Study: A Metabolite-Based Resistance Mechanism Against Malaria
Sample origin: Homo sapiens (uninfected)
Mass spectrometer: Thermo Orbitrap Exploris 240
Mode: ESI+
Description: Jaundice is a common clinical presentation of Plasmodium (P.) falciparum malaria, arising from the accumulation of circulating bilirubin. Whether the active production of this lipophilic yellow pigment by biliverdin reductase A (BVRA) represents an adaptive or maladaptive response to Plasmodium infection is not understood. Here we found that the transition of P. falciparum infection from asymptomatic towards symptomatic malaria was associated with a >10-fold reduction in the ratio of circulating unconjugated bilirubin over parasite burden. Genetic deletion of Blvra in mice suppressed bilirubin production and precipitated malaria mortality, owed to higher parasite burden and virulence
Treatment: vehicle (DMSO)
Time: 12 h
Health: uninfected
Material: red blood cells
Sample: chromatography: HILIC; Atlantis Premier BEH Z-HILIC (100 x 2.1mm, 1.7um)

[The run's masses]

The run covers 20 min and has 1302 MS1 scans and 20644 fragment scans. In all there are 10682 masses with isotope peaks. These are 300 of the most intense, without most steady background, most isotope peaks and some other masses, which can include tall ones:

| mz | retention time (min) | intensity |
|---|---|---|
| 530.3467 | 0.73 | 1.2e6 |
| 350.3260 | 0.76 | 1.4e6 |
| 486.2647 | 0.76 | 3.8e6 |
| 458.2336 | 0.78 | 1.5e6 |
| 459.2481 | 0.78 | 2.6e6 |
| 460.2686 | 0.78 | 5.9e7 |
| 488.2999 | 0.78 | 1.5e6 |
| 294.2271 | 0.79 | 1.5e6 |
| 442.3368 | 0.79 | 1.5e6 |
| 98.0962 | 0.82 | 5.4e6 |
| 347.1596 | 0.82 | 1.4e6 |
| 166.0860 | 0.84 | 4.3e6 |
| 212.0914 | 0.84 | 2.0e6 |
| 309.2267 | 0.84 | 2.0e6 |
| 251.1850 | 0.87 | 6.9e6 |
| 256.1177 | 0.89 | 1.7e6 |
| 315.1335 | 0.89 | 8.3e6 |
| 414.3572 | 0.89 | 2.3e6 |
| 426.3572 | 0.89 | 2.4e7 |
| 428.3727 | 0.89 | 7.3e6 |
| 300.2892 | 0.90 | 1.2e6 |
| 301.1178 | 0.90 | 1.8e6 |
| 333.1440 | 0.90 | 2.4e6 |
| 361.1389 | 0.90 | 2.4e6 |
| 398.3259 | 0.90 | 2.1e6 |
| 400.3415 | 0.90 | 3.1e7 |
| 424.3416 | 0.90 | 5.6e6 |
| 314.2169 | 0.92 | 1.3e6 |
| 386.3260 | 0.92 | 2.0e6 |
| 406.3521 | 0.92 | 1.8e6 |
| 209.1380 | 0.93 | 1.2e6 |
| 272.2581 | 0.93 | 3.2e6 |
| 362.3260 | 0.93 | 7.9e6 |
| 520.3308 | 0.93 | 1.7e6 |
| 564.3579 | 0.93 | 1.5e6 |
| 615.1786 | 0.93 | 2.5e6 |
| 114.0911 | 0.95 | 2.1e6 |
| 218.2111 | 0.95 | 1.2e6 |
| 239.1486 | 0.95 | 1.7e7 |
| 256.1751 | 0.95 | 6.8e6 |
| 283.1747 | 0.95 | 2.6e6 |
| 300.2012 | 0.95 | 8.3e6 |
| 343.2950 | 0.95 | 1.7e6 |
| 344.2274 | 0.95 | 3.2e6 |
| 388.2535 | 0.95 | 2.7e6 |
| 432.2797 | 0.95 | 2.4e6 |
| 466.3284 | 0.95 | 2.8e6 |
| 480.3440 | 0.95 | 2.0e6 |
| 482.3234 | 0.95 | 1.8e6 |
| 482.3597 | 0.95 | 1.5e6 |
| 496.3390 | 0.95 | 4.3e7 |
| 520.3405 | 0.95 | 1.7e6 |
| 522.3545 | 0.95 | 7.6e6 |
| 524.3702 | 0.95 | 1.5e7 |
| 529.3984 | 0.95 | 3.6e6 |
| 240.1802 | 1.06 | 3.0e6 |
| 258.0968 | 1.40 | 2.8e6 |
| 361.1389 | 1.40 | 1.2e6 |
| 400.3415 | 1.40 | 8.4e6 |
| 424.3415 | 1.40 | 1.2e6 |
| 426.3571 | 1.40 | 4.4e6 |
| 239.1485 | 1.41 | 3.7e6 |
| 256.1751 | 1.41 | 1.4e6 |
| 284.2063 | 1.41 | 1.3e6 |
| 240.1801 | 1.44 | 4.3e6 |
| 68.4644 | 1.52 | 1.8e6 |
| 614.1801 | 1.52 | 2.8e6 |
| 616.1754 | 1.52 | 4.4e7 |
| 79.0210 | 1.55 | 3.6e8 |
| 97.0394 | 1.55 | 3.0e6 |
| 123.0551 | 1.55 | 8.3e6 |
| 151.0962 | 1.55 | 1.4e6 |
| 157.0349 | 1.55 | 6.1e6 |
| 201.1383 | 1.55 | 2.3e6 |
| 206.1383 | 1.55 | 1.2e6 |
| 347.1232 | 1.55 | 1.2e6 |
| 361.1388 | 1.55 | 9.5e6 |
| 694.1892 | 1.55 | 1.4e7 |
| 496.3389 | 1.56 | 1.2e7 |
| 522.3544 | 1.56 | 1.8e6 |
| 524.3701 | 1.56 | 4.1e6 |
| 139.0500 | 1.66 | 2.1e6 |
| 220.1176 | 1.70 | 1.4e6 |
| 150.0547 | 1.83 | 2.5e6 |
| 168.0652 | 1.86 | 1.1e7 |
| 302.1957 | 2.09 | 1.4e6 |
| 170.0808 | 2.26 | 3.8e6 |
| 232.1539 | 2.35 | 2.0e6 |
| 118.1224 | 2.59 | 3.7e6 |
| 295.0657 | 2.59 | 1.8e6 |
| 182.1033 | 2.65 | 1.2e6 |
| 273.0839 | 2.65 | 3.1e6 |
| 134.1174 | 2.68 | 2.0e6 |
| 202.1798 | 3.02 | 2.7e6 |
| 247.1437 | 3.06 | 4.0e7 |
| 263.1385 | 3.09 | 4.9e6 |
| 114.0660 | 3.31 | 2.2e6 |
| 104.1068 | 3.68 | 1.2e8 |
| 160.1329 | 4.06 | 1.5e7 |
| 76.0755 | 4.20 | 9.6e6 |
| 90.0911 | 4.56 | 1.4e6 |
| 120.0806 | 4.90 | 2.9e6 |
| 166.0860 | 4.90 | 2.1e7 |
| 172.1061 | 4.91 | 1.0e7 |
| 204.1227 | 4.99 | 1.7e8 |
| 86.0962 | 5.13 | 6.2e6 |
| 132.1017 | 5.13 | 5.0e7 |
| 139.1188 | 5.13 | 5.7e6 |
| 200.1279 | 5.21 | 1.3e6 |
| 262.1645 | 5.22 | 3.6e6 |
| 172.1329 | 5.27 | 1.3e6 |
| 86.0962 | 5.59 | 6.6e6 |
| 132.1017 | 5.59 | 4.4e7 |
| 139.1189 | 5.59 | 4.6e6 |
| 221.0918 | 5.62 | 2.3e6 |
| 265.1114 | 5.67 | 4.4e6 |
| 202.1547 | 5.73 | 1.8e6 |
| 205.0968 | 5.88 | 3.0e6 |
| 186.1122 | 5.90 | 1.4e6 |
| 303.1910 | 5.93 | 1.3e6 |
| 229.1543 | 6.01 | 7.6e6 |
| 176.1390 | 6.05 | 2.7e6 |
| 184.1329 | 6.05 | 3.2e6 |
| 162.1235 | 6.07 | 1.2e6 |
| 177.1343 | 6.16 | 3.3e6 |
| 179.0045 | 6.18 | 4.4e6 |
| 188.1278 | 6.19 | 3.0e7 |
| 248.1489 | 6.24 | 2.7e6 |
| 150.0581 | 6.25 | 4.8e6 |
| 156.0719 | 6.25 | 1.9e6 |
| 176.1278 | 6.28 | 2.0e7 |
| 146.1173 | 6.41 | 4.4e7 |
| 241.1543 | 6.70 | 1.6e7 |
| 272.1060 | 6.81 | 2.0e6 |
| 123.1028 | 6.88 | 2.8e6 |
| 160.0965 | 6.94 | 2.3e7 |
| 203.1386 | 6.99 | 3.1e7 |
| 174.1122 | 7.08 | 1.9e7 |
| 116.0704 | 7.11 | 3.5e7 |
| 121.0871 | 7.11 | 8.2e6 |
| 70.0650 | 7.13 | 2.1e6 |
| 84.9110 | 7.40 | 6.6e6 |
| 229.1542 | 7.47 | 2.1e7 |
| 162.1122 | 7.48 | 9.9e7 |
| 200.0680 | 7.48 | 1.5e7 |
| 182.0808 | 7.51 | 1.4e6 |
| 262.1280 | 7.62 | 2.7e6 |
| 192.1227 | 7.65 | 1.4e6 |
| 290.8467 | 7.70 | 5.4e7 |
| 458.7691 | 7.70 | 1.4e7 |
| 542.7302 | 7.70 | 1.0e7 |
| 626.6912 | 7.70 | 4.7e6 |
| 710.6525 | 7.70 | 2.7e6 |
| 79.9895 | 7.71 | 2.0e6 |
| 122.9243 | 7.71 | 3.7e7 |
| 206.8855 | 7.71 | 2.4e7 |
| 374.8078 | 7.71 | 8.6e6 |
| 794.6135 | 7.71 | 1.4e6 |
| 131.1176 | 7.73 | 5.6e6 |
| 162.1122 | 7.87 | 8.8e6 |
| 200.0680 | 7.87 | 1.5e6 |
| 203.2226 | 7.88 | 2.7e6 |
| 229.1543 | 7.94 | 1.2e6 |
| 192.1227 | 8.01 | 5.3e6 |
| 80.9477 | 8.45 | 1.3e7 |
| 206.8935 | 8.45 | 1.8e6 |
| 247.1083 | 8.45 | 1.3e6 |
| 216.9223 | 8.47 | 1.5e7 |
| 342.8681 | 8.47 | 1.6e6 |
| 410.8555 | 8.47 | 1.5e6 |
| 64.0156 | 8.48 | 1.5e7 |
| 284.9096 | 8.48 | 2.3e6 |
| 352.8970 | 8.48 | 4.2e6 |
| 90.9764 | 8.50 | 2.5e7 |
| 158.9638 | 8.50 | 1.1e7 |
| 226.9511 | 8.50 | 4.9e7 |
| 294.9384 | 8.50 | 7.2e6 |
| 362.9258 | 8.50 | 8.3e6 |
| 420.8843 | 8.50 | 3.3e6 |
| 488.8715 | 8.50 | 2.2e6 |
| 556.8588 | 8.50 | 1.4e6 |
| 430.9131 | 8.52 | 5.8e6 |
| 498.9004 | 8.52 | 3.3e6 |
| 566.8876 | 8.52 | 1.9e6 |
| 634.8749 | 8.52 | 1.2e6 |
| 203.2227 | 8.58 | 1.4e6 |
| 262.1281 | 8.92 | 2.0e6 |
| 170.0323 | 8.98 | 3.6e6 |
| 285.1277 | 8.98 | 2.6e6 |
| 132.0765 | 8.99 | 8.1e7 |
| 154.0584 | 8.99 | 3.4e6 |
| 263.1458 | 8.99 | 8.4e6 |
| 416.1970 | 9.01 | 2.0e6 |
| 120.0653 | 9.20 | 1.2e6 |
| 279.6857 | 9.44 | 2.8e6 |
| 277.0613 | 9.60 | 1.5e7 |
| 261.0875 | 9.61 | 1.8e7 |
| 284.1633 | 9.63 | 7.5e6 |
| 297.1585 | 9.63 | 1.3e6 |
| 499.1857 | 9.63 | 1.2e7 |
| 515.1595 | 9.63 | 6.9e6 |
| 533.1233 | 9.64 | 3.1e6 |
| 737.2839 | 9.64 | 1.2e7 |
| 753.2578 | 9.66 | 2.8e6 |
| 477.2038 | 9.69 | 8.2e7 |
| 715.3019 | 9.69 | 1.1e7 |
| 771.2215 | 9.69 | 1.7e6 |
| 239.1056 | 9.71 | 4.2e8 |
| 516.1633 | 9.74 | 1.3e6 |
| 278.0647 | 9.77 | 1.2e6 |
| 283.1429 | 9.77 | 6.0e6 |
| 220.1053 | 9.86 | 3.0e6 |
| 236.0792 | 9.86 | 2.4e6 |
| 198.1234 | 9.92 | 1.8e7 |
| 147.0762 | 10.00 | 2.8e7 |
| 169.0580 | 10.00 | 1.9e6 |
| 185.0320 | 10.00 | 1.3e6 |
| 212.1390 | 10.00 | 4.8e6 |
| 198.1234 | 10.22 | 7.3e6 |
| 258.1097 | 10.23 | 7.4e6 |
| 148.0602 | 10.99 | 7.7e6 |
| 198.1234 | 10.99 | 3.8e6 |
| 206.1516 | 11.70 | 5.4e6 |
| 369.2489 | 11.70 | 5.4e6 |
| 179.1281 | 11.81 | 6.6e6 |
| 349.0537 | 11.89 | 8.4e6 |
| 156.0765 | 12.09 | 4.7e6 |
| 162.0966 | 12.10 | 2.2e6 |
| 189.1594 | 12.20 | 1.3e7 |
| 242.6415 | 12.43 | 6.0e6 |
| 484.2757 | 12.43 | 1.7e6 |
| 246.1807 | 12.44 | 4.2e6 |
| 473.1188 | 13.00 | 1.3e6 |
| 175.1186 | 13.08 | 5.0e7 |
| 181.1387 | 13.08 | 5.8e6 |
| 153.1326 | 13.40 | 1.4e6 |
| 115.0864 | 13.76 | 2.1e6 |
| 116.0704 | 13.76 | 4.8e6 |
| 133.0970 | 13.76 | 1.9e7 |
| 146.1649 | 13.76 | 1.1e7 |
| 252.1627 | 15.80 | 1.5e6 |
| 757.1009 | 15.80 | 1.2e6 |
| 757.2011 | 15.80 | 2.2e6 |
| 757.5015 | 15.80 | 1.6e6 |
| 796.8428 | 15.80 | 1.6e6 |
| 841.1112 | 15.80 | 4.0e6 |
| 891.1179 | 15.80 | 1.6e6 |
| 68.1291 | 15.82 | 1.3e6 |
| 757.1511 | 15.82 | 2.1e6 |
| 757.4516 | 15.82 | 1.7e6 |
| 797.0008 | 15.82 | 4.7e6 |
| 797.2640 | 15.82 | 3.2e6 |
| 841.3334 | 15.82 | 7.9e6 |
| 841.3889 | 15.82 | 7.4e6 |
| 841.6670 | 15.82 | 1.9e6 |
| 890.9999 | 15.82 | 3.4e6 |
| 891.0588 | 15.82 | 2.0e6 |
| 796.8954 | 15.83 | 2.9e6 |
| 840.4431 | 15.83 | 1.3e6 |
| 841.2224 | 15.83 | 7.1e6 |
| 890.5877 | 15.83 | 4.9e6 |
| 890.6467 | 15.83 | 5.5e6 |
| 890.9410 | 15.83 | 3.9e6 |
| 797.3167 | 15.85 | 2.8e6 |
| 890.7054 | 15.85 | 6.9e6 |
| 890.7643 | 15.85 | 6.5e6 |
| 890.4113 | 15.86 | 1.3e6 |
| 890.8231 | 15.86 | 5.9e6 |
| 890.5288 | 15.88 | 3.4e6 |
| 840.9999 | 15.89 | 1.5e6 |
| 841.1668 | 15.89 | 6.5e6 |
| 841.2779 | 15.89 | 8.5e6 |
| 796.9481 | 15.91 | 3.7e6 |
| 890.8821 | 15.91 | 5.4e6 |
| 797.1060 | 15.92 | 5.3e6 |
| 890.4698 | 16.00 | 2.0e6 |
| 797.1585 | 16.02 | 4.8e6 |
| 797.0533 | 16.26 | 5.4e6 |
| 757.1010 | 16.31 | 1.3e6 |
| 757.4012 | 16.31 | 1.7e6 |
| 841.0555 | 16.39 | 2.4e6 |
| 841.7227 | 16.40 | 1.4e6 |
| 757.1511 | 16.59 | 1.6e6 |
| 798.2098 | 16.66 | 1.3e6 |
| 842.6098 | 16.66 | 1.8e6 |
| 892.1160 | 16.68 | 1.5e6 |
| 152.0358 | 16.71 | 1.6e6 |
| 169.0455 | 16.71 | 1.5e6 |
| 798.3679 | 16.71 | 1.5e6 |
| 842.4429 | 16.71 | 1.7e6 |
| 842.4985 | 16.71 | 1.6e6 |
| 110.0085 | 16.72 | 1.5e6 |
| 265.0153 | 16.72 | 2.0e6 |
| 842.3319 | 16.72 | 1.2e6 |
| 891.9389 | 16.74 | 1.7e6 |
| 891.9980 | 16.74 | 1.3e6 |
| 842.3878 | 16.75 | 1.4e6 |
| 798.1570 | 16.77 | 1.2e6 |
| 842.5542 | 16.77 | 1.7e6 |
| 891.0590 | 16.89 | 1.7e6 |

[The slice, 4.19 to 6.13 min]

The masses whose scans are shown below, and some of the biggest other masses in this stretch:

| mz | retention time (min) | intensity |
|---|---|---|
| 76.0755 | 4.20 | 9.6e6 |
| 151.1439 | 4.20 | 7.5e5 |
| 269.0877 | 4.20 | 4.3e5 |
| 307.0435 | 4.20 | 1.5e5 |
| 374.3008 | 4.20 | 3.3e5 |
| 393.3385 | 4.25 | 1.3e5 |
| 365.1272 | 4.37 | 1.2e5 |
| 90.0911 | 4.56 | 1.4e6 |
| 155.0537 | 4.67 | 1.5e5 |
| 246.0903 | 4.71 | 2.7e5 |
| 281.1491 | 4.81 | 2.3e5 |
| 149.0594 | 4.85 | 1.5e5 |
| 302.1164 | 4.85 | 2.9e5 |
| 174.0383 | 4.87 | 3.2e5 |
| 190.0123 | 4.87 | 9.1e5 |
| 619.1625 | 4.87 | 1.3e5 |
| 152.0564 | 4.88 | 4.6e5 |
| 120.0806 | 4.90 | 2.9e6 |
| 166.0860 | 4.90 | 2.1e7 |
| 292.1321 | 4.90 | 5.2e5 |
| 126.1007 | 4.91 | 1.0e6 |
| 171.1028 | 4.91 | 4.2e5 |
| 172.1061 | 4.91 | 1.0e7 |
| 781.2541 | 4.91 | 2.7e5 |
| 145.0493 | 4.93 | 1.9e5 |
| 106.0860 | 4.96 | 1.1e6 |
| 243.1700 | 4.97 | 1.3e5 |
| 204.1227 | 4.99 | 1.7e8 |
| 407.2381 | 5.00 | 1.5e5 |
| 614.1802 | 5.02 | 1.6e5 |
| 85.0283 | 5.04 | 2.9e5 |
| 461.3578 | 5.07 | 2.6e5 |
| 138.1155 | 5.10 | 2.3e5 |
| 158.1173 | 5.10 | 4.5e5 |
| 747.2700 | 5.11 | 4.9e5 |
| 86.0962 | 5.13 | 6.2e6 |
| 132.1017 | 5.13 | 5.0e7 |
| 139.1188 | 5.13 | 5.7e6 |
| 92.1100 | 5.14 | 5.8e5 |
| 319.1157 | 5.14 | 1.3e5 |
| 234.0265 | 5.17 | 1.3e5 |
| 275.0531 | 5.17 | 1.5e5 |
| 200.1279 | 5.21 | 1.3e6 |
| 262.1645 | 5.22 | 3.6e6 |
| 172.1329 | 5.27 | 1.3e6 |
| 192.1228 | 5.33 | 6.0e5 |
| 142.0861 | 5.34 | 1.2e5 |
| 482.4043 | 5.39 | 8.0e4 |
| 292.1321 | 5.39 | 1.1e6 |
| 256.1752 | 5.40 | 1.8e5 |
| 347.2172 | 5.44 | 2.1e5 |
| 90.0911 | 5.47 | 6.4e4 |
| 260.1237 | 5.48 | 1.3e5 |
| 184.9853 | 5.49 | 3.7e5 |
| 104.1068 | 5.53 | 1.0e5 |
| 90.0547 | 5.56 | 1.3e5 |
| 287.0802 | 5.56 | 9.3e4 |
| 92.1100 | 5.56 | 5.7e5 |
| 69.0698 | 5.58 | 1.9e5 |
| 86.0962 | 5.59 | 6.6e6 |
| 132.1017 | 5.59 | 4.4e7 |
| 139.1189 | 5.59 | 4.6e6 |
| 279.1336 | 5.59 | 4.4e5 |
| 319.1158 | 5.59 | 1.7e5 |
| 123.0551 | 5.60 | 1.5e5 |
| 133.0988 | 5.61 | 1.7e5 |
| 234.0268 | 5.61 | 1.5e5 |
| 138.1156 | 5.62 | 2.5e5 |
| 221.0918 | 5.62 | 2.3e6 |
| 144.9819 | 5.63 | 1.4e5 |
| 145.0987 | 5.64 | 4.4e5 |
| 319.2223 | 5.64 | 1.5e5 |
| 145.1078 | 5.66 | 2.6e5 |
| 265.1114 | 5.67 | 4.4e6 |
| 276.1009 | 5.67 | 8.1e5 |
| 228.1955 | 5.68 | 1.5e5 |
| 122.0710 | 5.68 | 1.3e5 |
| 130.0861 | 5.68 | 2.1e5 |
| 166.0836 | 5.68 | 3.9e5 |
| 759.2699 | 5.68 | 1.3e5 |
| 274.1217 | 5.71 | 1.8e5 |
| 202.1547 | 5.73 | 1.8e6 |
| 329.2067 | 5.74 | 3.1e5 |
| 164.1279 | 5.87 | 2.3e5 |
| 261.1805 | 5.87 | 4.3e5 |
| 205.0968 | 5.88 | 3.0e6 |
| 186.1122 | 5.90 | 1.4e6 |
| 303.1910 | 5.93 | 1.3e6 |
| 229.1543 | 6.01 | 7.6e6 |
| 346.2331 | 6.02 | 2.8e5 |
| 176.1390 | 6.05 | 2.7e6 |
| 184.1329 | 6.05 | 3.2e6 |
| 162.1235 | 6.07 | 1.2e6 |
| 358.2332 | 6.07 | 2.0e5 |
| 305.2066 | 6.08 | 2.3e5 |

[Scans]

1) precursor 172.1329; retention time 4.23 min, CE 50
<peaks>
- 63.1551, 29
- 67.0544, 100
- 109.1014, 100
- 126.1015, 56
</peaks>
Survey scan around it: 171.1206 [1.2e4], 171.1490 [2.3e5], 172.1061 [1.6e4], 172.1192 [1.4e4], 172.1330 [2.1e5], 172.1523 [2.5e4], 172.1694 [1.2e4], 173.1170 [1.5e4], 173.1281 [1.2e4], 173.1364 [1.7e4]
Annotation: Composition C9H18NO2+; not identified further.
Peak formulas, by exact mass:
  109.1014 C8H13+ (loss of CH5NO2)
  67.0544 C5H7+

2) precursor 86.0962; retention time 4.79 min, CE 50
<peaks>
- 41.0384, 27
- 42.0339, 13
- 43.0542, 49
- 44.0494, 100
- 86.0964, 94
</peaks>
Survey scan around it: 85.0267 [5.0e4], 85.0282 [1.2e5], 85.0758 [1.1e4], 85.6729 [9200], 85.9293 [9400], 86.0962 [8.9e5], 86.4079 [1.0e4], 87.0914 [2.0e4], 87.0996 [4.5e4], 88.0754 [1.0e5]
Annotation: Composition C5H12N+; not identified further. May be an in-source fragment.
Peak formulas, by exact mass:
  86.0964 C5H12N+ precursor
  44.0494 C2H6N+ (loss of C3H6)
  43.0542 C3H7+ (loss of C2H5N)
  42.0339 C2H4N+ (loss of C3H8)
  41.0384 C3H5+ (loss of C2H7N)

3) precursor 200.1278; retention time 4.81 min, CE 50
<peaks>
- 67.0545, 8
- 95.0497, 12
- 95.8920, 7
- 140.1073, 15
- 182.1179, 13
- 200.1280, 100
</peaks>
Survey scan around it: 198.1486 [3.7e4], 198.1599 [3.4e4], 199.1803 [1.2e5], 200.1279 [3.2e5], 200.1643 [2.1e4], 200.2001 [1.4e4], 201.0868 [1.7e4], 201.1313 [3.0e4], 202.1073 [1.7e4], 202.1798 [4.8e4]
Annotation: Composition C10H18NO3+; not identified further.
Peak formulas, by exact mass:
  200.1280 C10H18NO3+ precursor
  182.1179 C10H16NO2+ (loss of H2O)
  140.1073 C8H14NO+ (loss of C2H4O2)
  95.0497 C6H7O+
  67.0545 C5H7+

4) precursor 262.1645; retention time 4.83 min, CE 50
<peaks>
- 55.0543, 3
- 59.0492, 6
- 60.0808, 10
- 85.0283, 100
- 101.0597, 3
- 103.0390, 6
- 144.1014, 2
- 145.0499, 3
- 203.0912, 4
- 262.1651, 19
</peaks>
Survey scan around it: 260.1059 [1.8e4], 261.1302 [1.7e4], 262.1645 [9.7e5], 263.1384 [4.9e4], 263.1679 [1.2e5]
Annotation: Fragments are those of a acylcarnitine. Mass fits CAR 5:0;O, C12H23NO5, as [M+H]+.
Peak formulas, by exact mass:
  262.1651 C12H24NO5+ precursor
  103.0390 C4H7O3+
  85.0283 C4H5O2+
  60.0808 C3H10N+
  59.0492 C3H7O+

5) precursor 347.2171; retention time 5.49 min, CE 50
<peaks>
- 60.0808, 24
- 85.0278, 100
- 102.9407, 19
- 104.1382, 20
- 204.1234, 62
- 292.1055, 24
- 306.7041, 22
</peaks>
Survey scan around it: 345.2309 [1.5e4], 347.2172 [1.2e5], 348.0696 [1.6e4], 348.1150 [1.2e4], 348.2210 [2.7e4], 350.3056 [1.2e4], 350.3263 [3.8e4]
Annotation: Composition C16H31N2O6+; not identified further.
Peak formulas, by exact mass:
  204.1234 C9H18NO4+
  85.0278 C4H5O2+
  60.0808 C3H10N+

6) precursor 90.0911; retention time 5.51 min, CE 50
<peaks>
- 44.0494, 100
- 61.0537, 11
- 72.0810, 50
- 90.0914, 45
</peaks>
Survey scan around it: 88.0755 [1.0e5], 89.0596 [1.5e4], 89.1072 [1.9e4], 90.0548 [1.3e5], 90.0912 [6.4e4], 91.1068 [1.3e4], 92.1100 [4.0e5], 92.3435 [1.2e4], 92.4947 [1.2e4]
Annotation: C4H12NO+; most likely C4H11NO as [M+H]+. No structure assigned. The spectrum may be mixed.
Possible structures for C4H11NO [M+H]+ (probability):
  Dimethylethanolamine, CN(C)CCO (0.41)
  2-(ethylamino)ethanol, CCNCCO (0.07)
  propan-2-yloxymethanamine, CC(C)OCN (0.04)
  none of these (0.48)
Peak formulas, by exact mass:
  90.0914 C4H12NO+ precursor
  72.0810 C4H10N+ (loss of H2O)
  44.0494 C2H6N+ (loss of C2H6O)

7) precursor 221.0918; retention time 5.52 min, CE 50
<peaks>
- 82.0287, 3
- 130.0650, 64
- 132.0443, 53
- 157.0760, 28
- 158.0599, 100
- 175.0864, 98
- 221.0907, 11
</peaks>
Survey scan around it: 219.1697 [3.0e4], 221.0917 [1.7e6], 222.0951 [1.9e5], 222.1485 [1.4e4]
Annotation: [M+H]+ of C11H12N2O3; best candidate, uncertain: Oxindolylalanine, NC(CC1C(=O)Nc2ccccc21)C(=O)O.
Possible structures for C11H12N2O3 [M+H]+ (probability):
  Oxindolylalanine, NC(CC1C(=O)Nc2ccccc21)C(=O)O (0.64)
  O=C(O)C1CC2c3ccccc3NOC2N1 (0.04)
  2-(3-amino-2-oxo-3,4-dihydro-1H-quinolin-4-yl)acetic acid, NC1C(=O)Nc2ccccc2C1CC(=O)O (0.04)
  O=C(O)C1CC2(O)c3ccccc3NC2N1 (0.03)
  none of these (0.25)
Peak formulas, by exact mass:
  221.0907 C11H13N2O3+ precursor
  175.0864 C10H11N2O+ (loss of CH2O2)
  158.0599 C10H8NO+ (loss of CH5NO2)
  157.0760 C10H9N2+ (loss of CH2O2 + H2O)
  132.0443 C8H6NO+ (loss of C3H7NO2)
  130.0650 C9H8N+ (loss of C2H5NO3)

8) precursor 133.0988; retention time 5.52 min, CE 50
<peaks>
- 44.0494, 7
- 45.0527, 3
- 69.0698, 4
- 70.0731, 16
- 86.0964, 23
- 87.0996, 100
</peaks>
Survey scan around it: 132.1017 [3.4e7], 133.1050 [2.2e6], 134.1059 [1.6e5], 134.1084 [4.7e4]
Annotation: Fragments with one fitting formula: 86.0964 C5H12N+, 44.0494 C2H6N+. Commonly read as 86.0964 (leucine or isoleucine immonium), though other structures fit. The spectrum may be mixed.

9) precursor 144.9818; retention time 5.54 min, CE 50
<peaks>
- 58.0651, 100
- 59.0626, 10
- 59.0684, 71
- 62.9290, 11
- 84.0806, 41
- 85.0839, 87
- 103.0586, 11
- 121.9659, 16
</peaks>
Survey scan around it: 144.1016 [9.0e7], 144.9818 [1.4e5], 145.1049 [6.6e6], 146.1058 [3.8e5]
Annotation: Likely inorganic or metal-containing ion. A better scan would help confirm this. The spectrum may be mixed.

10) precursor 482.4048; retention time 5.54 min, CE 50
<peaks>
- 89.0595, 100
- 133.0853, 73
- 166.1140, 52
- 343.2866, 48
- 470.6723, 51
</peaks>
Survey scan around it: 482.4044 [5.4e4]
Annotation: C25H56NO7+; most likely C25H52O7 as [M+NH4]+. No structure assigned. A better scan would help confirm this.
Possible structures for C25H52O7 [M+NH4]+ (probability):
  CCCCCCCCCCCCCOCCOCCOCCOCCOCCOCCO (0.23)
  CC(C)CCCCCCCCCCOCCOCCOCCOCCOCCOCCO (0.04)
  none of these (0.73)

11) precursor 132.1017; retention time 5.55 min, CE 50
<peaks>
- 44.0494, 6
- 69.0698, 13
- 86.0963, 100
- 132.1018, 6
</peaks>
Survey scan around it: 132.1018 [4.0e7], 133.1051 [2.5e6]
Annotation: Likely Leucine, CC(C)CC(N)C(=O)O or a close isomer (C6H13NO2, [M+H]+). Likely class: Carboxylic acids and derivatives.
Peak formulas, by exact mass:
  132.1018 C6H14NO2+ precursor
  86.0963 C5H12N+ (loss of CH2O2)
  69.0698 C5H9+ (loss of CH5NO2)
  44.0494 C2H6N+ (loss of C4H8O2)

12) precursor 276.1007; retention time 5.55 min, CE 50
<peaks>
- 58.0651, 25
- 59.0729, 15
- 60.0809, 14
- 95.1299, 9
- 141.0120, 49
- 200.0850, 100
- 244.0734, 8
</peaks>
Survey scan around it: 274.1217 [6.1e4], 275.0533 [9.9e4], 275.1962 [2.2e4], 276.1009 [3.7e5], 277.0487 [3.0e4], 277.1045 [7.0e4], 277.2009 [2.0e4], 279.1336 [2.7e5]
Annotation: Ranked ion formulas (unconfirmed): C10H18N3O4S+, score 0.88. The first would be C10H17N3O4S as [M+H]+. Under C10H18N3O4S+: peaks explained: 200.0850 C8H14N3OS+, 141.0120 C5H5N2OS+, 60.0809 C3H10N+, 58.0651 C3H8N+.

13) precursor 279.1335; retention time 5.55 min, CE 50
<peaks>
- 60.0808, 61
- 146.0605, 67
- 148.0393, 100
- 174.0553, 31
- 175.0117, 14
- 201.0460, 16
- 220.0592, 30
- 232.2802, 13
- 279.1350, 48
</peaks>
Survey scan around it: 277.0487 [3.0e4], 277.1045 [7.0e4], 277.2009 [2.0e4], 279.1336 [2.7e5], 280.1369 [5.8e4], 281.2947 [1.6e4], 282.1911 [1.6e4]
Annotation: Best ion formula, uncertain: C14H19N2O4+.
Peak formulas, by exact mass:
  279.1350 C14H19N2O4+ precursor
  220.0592 C11H10NO4+ (loss of C3H9N)
  174.0553 C10H8NO2+
  148.0393 C8H6NO2+
  146.0605 C9H8NO+
  60.0808 C3H10N+

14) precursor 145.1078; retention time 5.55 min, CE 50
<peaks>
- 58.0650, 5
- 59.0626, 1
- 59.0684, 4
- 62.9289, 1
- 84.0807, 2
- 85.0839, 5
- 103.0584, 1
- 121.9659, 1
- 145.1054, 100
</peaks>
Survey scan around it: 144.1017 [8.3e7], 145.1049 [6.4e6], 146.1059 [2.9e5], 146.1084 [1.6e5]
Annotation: Fragments with one fitting formula: 84.0807 C5H10N+, 58.0650 C3H8N+. Commonly read as 84.0807 (lysine or pipecolate immonium), though other structures fit.

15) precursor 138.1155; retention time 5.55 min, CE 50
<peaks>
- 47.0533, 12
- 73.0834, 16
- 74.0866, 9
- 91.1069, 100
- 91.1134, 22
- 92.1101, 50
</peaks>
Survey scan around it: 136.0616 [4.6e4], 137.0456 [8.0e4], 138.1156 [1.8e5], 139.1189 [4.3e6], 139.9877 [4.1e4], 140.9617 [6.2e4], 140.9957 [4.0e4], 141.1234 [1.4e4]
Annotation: Precursor loses CH2O2 to 92.1101, C3H9NO2 to 47.0533.

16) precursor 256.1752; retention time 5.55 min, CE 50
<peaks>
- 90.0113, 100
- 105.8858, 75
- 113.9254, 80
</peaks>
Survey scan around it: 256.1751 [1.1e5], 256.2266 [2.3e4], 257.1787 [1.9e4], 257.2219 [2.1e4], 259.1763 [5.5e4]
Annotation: Composition C10H26NO6+; not identified further. This ion alone may not settle the call.

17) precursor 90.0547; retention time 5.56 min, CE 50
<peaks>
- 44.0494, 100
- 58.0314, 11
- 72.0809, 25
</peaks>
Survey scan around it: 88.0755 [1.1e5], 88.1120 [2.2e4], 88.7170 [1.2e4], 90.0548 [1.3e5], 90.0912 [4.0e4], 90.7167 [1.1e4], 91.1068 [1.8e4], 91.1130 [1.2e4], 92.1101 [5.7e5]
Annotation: C3H8NO2+; most likely C3H7NO2 as [M+H]+. No structure assigned.
Peak formulas, by exact mass:
  44.0494 C2H6N+ (loss of CH2O2)

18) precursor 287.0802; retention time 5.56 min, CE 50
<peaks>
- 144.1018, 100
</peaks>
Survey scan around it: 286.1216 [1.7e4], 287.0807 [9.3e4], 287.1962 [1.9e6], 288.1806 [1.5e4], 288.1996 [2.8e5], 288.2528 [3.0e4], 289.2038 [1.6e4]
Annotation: Best ion formula, uncertain: C9H21O6P2+. A better scan would help confirm this. Much of the strong signal is not assigned to this ion. The spectrum may be mixed.

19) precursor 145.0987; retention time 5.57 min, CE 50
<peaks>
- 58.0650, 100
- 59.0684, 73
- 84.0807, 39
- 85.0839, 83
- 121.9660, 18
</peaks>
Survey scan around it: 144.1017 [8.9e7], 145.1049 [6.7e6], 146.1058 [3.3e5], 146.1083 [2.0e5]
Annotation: Fragments with one fitting formula: 84.0807 C5H10N+, 58.0650 C3H8N+. Commonly read as 84.0807 (lysine or pipecolate immonium), though other structures fit. The spectrum may be mixed.

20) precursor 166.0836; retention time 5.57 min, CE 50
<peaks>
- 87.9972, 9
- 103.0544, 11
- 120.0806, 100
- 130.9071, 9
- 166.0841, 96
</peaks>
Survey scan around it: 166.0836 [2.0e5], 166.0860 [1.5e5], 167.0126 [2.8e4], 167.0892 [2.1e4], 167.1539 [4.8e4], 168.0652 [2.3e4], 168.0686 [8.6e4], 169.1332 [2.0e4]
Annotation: Composition C7H13NNaO2+; not identified further. This ion alone may not settle the call.

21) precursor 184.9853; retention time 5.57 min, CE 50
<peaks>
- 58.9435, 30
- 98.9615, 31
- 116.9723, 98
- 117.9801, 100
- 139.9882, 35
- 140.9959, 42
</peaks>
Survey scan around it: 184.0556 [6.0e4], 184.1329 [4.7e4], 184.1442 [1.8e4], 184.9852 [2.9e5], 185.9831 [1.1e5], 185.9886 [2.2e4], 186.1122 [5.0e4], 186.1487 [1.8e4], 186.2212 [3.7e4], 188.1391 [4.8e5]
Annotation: Likely inorganic or metal-containing ion.

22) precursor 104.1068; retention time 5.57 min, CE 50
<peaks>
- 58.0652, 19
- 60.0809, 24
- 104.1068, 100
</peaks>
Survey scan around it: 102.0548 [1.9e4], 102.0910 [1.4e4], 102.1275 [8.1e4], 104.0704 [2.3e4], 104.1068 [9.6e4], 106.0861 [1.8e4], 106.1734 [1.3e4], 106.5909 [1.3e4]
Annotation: Likely Choline, C[N+](C)(C)CCO (C5H14NO, [M]+).
Possible structures for C5H14NO [M]+ (probability):
  Choline, C[N+](C)(C)CCO (0.80)
  none of these (0.20)
Peak formulas, by exact mass:
  104.1068 C5H14NO+ precursor
  60.0809 C3H10N+ protonated trimethylamine
  58.0652 C3H8N+ dimethyliminium

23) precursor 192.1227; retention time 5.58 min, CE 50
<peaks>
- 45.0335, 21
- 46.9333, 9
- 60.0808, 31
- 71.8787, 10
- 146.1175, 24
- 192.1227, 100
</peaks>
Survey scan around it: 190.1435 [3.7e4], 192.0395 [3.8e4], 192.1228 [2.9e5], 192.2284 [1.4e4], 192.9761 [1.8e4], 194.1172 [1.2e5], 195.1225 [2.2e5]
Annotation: C8H18NO4+; most likely C8H17NO4 as [M+H]+. No structure assigned.
Peak formulas, by exact mass:
  192.1227 C8H18NO4+ precursor
  146.1175 C7H16NO2+ (loss of CH2O2)
  60.0808 C3H10N+
  45.0335 C2H5O+

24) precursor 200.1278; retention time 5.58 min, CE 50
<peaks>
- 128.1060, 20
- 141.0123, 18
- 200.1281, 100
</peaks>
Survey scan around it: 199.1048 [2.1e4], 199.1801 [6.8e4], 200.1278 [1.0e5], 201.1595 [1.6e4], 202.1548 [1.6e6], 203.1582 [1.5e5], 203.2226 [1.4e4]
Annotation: C10H18NO3+; most likely C10H17NO3 as [M+H]+. No structure assigned. A better scan would help confirm this.
Peak formulas, by exact mass:
  200.1281 C10H18NO3+ precursor
  128.1060 C7H14NO+ (loss of C3H4O2)

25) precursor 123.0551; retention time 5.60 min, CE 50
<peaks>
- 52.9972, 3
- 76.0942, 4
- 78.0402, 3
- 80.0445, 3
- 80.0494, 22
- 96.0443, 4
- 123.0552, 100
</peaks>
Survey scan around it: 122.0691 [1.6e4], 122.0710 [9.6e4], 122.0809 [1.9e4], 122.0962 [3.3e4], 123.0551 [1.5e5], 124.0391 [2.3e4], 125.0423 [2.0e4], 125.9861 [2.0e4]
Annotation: [M+H]+ of C6H6N2O; best candidate, uncertain: Nicotinamide, NC(=O)c1cccnc1.
Possible structures for C6H6N2O [M+H]+ (probability):
  Nicotinamide, NC(=O)c1cccnc1 (0.61)
  Isonicotinamide, NC(=O)c1ccncc1 (0.28)
  none of these (0.11)
Peak formulas, by exact mass:
  123.0552 C6H7N2O+ precursor
  96.0443 C5H6NO+ (loss of HCN)
  80.0494 C5H6N+ (loss of HNCO)

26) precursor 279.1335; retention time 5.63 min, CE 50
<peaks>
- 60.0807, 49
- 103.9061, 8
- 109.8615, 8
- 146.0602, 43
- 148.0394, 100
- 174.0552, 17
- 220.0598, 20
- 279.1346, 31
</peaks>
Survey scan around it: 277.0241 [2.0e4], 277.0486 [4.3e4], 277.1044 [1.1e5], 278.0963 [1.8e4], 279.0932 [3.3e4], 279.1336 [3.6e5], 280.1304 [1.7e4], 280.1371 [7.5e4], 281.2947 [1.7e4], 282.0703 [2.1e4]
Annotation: Best ion formula, uncertain: C14H19N2O4+.
Peak formulas, by exact mass:
  279.1346 C14H19N2O4+ precursor
  220.0598 C11H10NO4+ (loss of C3H9N)
  174.0552 C10H8NO2+
  148.0394 C8H6NO2+
  146.0602 C9H8NO+
  60.0807 C3H10N+

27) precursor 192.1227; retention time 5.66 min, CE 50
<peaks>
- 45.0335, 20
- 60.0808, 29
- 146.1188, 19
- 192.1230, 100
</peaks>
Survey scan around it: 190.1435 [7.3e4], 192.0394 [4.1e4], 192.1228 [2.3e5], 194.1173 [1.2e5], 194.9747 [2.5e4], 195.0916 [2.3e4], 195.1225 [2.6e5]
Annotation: Composition C8H18NO4+; not identified further.
Peak formulas, by exact mass:
  192.1230 C8H18NO4+ precursor
  60.0808 C3H10N+
  45.0335 C2H5O+

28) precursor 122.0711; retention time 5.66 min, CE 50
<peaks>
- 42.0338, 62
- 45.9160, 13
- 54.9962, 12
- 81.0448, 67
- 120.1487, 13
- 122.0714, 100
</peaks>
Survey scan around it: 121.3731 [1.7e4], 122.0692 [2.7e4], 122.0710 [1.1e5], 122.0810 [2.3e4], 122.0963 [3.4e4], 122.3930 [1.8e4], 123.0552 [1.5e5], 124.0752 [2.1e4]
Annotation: Composition C6H8N3+; not identified further.
Peak formulas, by exact mass:
  122.0714 C6H8N3+ precursor
  81.0448 C4H5N2+ (loss of C2H3N)
  42.0338 C2H4N+ (loss of C4H4N2)

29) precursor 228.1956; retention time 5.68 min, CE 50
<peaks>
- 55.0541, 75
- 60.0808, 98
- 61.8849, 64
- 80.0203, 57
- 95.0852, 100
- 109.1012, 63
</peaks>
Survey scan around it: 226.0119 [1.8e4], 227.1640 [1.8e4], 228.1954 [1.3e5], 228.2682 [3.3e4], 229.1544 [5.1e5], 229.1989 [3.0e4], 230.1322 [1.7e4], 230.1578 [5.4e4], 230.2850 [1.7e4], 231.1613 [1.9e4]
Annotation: Composition C13H26NO2+; not identified further.
Peak formulas, by exact mass:
  109.1012 C8H13+
  95.0852 C7H11+
  60.0808 C3H10N+
  55.0541 C4H7+

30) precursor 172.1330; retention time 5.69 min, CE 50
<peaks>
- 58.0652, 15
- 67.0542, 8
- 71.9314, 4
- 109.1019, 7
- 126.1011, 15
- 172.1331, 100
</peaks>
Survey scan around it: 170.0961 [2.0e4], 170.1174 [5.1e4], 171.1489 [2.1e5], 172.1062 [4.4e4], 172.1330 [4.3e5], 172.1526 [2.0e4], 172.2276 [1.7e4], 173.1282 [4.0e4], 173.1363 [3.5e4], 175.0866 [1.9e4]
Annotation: Composition C9H18NO2+; not identified further.
Peak formulas, by exact mass:
  172.1331 C9H18NO2+ precursor
  109.1019 C8H13+ (loss of CH5NO2)
  67.0542 C5H7+
  58.0652 C3H8N+

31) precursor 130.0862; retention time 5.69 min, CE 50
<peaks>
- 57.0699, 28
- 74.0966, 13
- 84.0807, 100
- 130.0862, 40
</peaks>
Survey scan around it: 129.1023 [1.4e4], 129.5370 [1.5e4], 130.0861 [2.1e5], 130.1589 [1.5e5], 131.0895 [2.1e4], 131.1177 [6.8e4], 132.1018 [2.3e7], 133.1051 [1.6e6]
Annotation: C6H12NO2+; most likely C6H11NO2 as [M+H]+. No structure assigned. Likely class: Carboxylic acids and derivatives.
Peak formulas, by exact mass:
  130.0862 C6H12NO2+ precursor
  84.0807 C5H10N+ (loss of CH2O2)
  74.0966 C4H12N+ (loss of C2O2)
  57.0699 C4H9+ (loss of C2H3NO2)

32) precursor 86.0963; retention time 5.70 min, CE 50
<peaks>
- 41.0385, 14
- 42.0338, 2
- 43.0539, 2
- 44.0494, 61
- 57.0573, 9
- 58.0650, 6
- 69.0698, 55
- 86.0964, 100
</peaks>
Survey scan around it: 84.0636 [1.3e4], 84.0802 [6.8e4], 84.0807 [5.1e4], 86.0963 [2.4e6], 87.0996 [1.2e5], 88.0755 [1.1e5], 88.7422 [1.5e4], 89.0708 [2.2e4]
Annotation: Comes out with scan 11, which has this ion among its fragments, so it may be a piece broken off in the ion source. Without that clue: Composition C5H12N+; not identified further. May be an in-source fragment.
Peak formulas, by exact mass:
  86.0964 C5H12N+ precursor
  69.0698 C5H9+ (loss of NH3)
  58.0650 C3H8N+ (loss of C2H4)
  44.0494 C2H6N+ (loss of C3H6)
  41.0385 C3H5+ (loss of C2H7N)

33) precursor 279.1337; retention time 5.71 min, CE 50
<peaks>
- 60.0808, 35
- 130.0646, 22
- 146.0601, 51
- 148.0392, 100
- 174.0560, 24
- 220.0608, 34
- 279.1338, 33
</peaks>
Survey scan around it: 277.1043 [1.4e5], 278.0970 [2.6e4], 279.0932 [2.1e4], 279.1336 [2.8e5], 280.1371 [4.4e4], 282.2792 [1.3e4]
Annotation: Best ion formula, uncertain: C14H19N2O4+.
Peak formulas, by exact mass:
  279.1338 C14H19N2O4+ precursor
  220.0608 C11H10NO4+ (loss of C3H9N)
  148.0392 C8H6NO2+
  146.0601 C9H8NO+
  130.0646 C9H8N+
  60.0808 C3H10N+

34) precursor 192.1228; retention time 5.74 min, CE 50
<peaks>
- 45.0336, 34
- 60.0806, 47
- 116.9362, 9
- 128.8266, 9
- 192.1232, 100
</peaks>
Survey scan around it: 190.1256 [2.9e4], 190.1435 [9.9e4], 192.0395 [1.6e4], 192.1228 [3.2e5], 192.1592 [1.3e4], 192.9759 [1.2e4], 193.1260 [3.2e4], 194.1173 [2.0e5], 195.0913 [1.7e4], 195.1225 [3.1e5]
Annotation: Composition C8H18NO4+; not identified further.
Peak formulas, by exact mass:
  192.1232 C8H18NO4+ precursor
  60.0806 C3H10N+
  45.0336 C2H5O+

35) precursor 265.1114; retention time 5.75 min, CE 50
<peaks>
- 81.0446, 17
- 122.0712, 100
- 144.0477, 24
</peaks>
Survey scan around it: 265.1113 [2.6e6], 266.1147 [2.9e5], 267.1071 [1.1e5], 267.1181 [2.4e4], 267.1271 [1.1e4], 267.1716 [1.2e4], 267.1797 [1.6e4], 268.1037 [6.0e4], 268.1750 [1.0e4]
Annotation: [M]+ of Thiamine (C12H17N4OS); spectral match. Cc1ncc(C[n+]2csc(CCO)c2C)c(=N)[nH]1.
Peak formulas, by exact mass:
  144.0477 C6H10NOS+
  122.0712 C6H8N3+
  81.0446 C4H5N2+

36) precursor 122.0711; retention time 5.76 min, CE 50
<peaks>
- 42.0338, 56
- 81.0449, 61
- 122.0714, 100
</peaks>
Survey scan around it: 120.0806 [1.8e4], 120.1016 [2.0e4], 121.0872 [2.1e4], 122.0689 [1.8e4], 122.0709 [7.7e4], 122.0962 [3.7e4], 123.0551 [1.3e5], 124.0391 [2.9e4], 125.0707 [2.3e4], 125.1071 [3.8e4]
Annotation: Appears at about the same time as scan 35, whose fragments include this mass, so it may be a piece formed before the scan. From this scan alone: Composition C6H8N3+; not identified further.
Peak formulas, by exact mass:
  122.0714 C6H8N3+ precursor
  81.0449 C4H5N2+ (loss of C2H3N)
  42.0338 C2H4N+ (loss of C4H4N2)

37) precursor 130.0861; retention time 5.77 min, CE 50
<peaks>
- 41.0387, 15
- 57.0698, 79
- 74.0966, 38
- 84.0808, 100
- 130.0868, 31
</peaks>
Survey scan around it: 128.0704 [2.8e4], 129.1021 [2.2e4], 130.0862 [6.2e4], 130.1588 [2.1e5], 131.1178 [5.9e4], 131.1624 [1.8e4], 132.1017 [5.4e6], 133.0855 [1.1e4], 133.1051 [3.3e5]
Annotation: C6H12NO2+; most likely C6H11NO2 as [M+H]+. No structure assigned.
Possible structures for C6H11NO2 [M+H]+ (probability):
  Pipecolic acid, O=C(O)C1CCCCN1 (0.21)
  2-imino-4-methylpentanoic acid, CC(C)CC(=N)C(=O)O (0.03)
  none of these (0.76)
Peak formulas, by exact mass:
  130.0868 C6H12NO2+ precursor
  84.0808 C5H10N+ (loss of CH2O2)
  74.0966 C4H12N+ (loss of C2O2)
  57.0698 C4H9+ (loss of C2H3NO2)
  41.0387 C3H5+ (loss of C3H7NO2)

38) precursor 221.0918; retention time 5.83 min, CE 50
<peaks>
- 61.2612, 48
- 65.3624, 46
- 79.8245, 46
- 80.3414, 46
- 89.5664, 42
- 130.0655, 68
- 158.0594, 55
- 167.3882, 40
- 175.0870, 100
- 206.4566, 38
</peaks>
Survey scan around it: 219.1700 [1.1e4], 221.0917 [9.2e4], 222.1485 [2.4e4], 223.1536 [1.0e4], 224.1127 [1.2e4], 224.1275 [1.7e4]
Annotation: [M+H]+ of C11H12N2O3; best candidate, uncertain: Oxindolylalanine, NC(CC1C(=O)Nc2ccccc21)C(=O)O. Much of the strong signal is not assigned to this ion.

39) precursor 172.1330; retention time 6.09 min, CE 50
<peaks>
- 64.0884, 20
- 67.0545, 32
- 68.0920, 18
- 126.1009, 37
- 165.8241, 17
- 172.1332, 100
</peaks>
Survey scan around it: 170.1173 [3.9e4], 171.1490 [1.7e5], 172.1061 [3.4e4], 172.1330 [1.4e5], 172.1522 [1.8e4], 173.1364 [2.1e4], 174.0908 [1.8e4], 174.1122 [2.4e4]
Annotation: Best ion formula, uncertain: C9H18NO2+.

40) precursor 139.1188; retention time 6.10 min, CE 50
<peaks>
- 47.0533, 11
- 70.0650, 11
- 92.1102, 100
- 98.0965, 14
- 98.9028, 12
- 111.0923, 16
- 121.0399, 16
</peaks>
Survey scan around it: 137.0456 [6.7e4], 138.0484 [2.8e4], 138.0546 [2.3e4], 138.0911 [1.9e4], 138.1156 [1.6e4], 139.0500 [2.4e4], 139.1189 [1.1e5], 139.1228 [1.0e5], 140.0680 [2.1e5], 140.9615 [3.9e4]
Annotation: Not annotated. The spectrum may be mixed.

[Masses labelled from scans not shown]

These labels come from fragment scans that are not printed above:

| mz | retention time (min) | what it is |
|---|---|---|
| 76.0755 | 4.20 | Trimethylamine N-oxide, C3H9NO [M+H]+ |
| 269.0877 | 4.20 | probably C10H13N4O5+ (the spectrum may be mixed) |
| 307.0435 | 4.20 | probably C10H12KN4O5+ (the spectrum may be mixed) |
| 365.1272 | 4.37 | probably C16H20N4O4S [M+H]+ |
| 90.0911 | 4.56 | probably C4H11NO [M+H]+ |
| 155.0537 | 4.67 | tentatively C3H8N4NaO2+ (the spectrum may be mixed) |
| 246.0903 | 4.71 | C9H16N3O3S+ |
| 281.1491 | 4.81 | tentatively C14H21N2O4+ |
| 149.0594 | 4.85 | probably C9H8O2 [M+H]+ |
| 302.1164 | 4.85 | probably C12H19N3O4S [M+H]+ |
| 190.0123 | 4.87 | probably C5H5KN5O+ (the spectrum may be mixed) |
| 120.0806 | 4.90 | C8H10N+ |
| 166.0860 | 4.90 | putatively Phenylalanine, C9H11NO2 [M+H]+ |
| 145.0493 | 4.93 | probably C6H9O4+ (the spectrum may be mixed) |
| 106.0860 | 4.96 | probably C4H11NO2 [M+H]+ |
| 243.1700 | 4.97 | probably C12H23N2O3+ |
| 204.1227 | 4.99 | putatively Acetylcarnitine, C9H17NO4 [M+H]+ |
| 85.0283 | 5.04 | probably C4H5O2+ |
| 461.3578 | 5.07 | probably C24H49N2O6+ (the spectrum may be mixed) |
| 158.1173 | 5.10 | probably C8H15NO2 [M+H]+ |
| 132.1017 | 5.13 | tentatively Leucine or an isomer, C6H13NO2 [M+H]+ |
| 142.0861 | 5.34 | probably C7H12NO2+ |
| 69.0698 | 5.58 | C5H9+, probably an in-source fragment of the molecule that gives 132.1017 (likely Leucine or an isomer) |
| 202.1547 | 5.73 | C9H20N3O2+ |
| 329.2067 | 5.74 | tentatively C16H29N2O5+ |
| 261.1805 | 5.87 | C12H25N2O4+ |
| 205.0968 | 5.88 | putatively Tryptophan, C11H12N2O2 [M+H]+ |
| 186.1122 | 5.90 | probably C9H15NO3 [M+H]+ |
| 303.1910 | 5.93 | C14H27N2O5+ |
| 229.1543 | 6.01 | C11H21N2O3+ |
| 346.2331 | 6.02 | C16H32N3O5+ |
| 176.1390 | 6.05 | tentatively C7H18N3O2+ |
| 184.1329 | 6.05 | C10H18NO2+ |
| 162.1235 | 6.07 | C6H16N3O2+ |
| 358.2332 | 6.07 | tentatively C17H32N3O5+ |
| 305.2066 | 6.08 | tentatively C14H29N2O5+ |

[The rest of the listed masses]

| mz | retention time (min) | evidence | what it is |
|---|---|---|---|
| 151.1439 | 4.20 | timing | probably [2M+H]+ of the molecule that gives 76.0755 (Trimethylamine N-oxide) |
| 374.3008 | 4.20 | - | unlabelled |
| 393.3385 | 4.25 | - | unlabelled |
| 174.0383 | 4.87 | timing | probably [M+Na]+ of the molecule that gives 190.0123 (C5H5N5O) |
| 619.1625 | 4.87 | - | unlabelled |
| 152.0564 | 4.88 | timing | probably [M+H]+ of the molecule that gives 190.0123 (C5H5N5O) |
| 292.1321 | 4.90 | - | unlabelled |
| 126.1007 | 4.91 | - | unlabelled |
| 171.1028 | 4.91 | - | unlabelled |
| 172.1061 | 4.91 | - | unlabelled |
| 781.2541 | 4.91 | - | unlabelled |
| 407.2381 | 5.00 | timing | probably [2M+H]+ of the molecule that gives 204.1227 (putatively Acetylcarnitine) |
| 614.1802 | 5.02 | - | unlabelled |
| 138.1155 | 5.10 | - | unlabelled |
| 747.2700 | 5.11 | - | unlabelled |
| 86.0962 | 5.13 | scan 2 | C5H12N+ |
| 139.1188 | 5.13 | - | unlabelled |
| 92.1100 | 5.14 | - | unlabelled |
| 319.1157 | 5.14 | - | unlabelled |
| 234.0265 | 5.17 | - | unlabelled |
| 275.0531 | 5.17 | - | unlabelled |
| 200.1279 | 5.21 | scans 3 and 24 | probably C10H17NO3 [M+H]+ |
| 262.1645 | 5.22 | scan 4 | CAR 5:0;O, C12H23NO5 [M+H]+ |
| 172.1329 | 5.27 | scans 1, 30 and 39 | C9H18NO2+ |
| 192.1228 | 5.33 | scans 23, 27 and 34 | probably C8H17NO4 [M+H]+ |
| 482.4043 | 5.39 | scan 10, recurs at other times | probably C25H52O7 [M+NH4]+ (perhaps background, or a peak's tail) |
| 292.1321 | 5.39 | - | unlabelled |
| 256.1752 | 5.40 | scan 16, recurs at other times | probably C10H26NO6+ (perhaps background, or a peak's tail) |
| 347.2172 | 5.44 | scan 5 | C16H31N2O6+ |
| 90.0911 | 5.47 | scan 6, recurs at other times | probably C4H11NO [M+H]+ (the spectrum may be mixed) (perhaps background, or a peak's tail) |
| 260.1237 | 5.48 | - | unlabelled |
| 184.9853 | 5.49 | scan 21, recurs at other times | probably an inorganic or metal-containing ion (perhaps background, or a peak's tail) |
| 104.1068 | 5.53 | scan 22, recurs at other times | likely Choline, C5H14NO [M]+ (perhaps background, or a peak's tail) |
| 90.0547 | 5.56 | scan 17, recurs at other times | probably C3H7NO2 [M+H]+ (perhaps background, or a peak's tail) |
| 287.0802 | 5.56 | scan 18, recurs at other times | tentatively C9H21O6P2+ (the spectrum may be mixed) (perhaps background, or a peak's tail) |
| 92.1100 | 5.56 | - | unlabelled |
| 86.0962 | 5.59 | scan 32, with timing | C5H12N+, probably an in-source fragment of the molecule that gives 132.1017 (likely Leucine or an isomer) |
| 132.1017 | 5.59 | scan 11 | likely Leucine or an isomer, C6H13NO2 [M+H]+ |
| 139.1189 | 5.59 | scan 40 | unlabelled |
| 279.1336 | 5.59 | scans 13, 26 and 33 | tentatively C14H19N2O4+ |
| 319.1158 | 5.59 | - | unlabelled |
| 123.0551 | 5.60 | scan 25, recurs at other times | tentatively Nicotinamide, C6H6N2O [M+H]+ (perhaps background, or a peak's tail) |
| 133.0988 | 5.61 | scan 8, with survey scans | probably an isotope peak of 132.1017 |
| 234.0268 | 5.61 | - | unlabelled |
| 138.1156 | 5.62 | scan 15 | unlabelled |
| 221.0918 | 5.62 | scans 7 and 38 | tentatively Oxindolylalanine, C11H12N2O3 [M+H]+ |
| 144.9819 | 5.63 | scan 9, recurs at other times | probably an inorganic or metal-containing ion (perhaps background, or a peak's tail) |
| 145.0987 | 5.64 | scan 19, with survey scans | probably an isotope peak of 144.1017 |
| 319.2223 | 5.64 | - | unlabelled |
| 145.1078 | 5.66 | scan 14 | unlabelled |
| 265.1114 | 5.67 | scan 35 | putatively Thiamine, C12H17N4OS [M]+ |
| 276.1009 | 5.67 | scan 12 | unlabelled |
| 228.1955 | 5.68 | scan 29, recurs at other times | C13H26NO2+ (perhaps background, or a peak's tail) |
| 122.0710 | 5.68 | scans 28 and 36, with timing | C6H8N3+, probably an in-source fragment of the molecule that gives 265.1114 (putatively Thiamine) |
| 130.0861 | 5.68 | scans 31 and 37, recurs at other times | probably C6H11NO2 [M+H]+ (perhaps background, or a peak's tail) |
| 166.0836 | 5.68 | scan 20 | probably C7H13NNaO2+ |
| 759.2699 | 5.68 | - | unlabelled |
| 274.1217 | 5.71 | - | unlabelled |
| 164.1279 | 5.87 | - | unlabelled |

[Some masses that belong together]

- At 4.20 min, 2 masses probably come from one molecule, Trimethylamine N-oxide (C3H9NO): 76.0755 [M+H]+ and 151.1439 [2M+H]+.
- At 4.87 min, 3 masses probably come from one molecule, C5H5N5O: 190.0123 [M+K]+, 152.0564 [M+H]+ and 174.0383 [M+Na]+.
- At 4.99 min, 2 masses probably come from one molecule, putatively Acetylcarnitine (C9H17NO4): 204.1227 [M+H]+ and 407.2381 [2M+H]+.
- At 5.59 min, 3 masses probably come from one molecule, likely Leucine or an isomer (C6H13NO2): 132.1017 [M+H]+, 69.0698 fragment and 86.0962 fragment.
- At 5.67 min, 2 masses probably come from one molecule, putatively Thiamine (C12H17N4OS): 265.1114 [M]+ and 122.0710 fragment.